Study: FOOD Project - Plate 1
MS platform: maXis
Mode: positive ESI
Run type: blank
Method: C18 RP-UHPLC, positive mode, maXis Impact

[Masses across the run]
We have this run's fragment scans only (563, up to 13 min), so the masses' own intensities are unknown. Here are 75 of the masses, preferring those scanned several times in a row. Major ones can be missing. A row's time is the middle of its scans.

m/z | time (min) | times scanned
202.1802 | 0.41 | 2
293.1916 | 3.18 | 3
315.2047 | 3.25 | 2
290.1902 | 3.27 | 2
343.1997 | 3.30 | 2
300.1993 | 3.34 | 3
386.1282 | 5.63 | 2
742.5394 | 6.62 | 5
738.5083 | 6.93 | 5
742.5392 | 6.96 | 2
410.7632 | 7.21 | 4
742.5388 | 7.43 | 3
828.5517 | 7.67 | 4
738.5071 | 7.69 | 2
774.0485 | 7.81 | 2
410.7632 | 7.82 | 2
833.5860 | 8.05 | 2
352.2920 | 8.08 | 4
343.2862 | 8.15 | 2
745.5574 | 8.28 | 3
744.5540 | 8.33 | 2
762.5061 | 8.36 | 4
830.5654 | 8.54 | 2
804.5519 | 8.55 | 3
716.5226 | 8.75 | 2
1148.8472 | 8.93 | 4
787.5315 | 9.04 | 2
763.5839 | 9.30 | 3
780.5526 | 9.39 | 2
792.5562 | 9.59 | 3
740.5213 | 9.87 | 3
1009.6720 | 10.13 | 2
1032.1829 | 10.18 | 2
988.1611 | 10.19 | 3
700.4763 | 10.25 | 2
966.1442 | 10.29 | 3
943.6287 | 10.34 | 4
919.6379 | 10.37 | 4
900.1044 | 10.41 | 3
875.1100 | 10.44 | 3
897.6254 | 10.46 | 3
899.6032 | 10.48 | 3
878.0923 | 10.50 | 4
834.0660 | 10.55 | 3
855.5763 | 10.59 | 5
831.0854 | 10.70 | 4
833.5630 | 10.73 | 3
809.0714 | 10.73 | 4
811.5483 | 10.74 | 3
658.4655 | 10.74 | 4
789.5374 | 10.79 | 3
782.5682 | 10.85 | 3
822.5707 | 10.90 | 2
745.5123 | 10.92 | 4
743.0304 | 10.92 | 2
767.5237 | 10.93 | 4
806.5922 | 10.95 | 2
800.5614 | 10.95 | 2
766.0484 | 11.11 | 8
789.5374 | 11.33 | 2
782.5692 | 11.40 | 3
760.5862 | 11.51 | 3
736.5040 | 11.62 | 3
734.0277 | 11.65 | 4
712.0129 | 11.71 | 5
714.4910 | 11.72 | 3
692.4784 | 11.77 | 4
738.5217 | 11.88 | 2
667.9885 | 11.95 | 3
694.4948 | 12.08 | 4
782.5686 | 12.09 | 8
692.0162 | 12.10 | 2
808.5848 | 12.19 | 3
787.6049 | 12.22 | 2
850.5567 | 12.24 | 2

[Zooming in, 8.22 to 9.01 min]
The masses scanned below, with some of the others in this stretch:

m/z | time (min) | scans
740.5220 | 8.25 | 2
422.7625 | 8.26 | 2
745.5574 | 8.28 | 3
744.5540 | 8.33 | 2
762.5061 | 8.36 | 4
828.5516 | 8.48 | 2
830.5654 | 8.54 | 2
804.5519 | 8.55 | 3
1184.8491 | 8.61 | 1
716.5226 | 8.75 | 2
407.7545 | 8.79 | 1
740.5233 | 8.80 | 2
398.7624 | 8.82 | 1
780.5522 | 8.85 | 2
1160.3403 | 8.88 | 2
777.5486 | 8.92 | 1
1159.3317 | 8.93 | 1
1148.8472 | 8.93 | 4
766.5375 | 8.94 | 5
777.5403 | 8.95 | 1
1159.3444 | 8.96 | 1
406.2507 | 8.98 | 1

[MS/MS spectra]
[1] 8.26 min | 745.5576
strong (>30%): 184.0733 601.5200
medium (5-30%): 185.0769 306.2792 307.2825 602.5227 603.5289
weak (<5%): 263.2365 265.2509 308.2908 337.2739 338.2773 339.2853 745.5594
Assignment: Tentative composition C41H79NO8P+.

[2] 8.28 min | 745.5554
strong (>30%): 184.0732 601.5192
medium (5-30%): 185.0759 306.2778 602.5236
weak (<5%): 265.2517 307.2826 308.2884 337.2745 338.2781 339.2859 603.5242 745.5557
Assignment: Tentative composition C41H79NO8P+.

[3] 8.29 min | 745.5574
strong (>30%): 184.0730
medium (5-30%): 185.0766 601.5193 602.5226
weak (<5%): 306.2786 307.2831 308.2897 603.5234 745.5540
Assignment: Tentative composition C41H79NO8P+.

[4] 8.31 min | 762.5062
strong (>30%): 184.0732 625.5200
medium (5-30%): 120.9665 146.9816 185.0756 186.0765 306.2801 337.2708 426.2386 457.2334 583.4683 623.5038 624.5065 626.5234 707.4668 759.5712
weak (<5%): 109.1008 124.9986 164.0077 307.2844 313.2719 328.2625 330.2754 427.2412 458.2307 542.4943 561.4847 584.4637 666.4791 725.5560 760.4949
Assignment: Tentative composition C41H74NNaO8P+. Likely class: Glycerophospholipids. Another ion of the same compound would help confirm this.
Peaks: m/z 707.4668 C40H68O8P+; m/z 337.2708 C19H38NaO3+; m/z 306.2801 C20H36NO+; m/z 146.9816 C2H5NaO4P+

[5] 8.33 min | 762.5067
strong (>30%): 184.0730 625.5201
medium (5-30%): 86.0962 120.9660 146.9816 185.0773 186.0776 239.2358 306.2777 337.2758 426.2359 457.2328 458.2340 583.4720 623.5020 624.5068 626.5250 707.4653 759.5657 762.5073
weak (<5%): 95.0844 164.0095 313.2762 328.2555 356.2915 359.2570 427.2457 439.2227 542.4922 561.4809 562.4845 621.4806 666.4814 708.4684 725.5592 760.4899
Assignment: Tentative composition C41H74NNaO8P+. Another ion of the same compound would help confirm this.
Peaks: m/z 762.5073 C41H74NNaO8P+ (precursor); m/z 426.2359 C20H38NNaO5P+; m/z 239.2358 C16H31O+; m/z 146.9816 C2H5NaO4P+; m/z 86.0962 C5H12N+

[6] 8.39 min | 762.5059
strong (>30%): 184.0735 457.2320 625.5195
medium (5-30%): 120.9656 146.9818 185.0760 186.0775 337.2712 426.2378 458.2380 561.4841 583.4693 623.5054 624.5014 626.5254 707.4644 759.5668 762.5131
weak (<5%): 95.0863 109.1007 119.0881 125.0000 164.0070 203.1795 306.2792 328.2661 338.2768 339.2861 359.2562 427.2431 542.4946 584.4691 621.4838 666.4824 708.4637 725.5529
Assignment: Tentative composition C43H73NO8P+.
Peaks: m/z 762.5131 C43H73NO8P+ (precursor); m/z 707.4644 C40H68O8P+ (C3H5N lost); m/z 625.5195 C41H69O4+; m/z 623.5054 C41H67O4+; m/z 561.4841 C36H65O4+; m/z 542.4946 C36H64NO2+; m/z 457.2320 C23H38O7P+

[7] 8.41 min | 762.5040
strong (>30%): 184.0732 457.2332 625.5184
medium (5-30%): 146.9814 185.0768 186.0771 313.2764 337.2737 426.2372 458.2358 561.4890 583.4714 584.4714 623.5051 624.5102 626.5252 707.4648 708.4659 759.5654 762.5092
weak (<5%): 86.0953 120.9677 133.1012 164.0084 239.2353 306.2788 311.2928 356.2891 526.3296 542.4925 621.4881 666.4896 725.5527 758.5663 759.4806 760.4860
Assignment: Tentative composition C43H73NO8P+.
Peaks: m/z 762.5092 C43H73NO8P+ (precursor); m/z 707.4648 C40H68O8P+ (C3H5N lost); m/z 625.5184 C41H69O4+; m/z 623.5051 C41H67O4+; m/z 561.4890 C36H65O4+; m/z 457.2332 C23H38O7P+; m/z 337.2737 C21H37O3+; m/z 306.2788 C20H36NO+; m/z 120.9677 C2H2O4P+

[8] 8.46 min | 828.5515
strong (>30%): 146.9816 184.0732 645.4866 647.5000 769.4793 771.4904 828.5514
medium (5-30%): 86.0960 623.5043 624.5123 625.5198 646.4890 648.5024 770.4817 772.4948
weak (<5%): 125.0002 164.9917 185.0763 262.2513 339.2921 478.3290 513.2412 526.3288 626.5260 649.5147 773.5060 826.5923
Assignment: Tentative composition C46H80NNaO8P+. Likely class: Glycerophospholipids.
Peaks: m/z 828.5514 C46H80NNaO8P+ (precursor); m/z 771.4904 C43H73NaO8P+ (C3H7N lost); m/z 769.4793 C43H71NaO8P+ (C3H9N lost); m/z 625.5198 C41H69O4+; m/z 623.5043 C41H67O4+; m/z 164.9917 C2H7NaO5P+; m/z 146.9816 C2H5NaO4P+; m/z 86.0960 C5H12N+

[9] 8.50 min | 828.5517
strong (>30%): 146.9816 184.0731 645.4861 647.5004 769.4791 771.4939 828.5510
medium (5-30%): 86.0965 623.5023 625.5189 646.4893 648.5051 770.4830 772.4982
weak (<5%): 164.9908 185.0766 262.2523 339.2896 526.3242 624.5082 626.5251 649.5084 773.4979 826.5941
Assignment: Tentative composition C46H80NNaO8P+. Likely class: Glycerophospholipids.
Peaks: m/z 828.5510 C46H80NNaO8P+ (precursor); m/z 771.4939 C43H73NaO8P+ (C3H7N lost); m/z 770.4830 C43H72NaO8P+•; m/z 769.4791 C43H71NaO8P+ (C3H9N lost); m/z 146.9816 C2H5NaO4P+; m/z 86.0965 C5H12N+

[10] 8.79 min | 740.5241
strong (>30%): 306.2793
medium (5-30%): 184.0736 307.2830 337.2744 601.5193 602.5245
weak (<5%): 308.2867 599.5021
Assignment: C41H75NO8P+; most likely C41H74NO8P as [M+H]+. No structure assigned.
Peaks: m/z 601.5193 C39H69O4+; m/z 337.2744 C21H37O3+; m/z 306.2793 C20H36NO+

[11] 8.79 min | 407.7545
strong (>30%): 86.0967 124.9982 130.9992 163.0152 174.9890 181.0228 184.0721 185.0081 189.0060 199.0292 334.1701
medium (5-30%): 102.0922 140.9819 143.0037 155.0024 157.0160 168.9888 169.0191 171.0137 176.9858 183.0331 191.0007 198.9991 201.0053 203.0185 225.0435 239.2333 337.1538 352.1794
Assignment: Fragments with one fitting formula: 102.0922 C5H12NO+, 86.0967 C5H12N+. Formula: undetermined. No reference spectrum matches.

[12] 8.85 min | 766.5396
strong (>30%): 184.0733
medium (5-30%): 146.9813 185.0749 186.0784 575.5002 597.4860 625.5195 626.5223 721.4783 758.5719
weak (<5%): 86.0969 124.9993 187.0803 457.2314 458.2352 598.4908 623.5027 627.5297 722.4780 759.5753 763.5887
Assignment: The ion is C43H77NO8P+. Likely class: Glycerophospholipids. This scan alone may not settle the call.
Peaks: m/z 721.4783 C41H70O8P+ (C2H7N lost); m/z 625.5195 C41H69O4+; m/z 575.5002 C37H67O4+

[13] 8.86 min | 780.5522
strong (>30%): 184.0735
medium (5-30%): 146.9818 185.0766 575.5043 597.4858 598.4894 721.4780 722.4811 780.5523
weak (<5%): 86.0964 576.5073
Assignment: Tentative composition C42H80NNaO8P+. Likely class: Glycerophospholipids.
Peaks: m/z 780.5523 C42H80NNaO8P+ (precursor); m/z 721.4780 C39H71NaO8P+ (C3H9N lost); m/z 575.5043 C37H67O4+; m/z 146.9818 C2H5NaO4P+

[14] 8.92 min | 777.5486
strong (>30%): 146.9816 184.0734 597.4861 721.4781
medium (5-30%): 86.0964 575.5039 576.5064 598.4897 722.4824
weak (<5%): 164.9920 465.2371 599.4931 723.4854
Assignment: Losses from the precursor: C6H12O6 to 597.4861. Fragments with one fitting formula: 86.0964 C5H12N+. Formula: undetermined. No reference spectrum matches.

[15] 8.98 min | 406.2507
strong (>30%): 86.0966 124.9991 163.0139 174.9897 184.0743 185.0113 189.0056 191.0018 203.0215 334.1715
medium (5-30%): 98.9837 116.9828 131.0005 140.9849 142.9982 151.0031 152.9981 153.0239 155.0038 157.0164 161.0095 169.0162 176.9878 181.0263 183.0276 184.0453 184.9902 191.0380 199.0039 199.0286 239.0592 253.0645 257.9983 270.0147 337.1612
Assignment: Fragments with one fitting formula: 142.9982 C5H3O5+, 86.0966 C5H12N+. Formula: undetermined. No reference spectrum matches.

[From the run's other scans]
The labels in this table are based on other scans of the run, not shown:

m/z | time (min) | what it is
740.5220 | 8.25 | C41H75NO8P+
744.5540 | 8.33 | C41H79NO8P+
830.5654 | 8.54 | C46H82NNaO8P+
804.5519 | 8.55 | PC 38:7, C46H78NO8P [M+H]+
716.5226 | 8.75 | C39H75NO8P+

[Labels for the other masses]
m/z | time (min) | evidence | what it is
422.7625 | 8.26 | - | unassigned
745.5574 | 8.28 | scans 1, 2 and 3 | perhaps an isotope peak of C41H79NO8P+
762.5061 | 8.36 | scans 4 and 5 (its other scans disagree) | tentatively C41H74NNaO8P+
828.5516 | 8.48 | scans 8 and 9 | tentatively C46H80NNaO8P+
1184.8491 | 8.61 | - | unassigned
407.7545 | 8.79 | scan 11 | unassigned
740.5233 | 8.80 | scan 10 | probably C41H74NO8P [M+H]+
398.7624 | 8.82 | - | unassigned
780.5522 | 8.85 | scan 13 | tentatively C42H80NNaO8P+
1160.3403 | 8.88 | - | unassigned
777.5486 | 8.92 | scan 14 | unassigned
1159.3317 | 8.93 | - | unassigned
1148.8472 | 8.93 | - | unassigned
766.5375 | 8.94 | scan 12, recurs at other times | probably C43H77NO8P+ (perhaps background, or a peak's tail)
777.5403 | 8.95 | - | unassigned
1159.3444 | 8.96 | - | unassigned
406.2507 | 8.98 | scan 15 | unassigned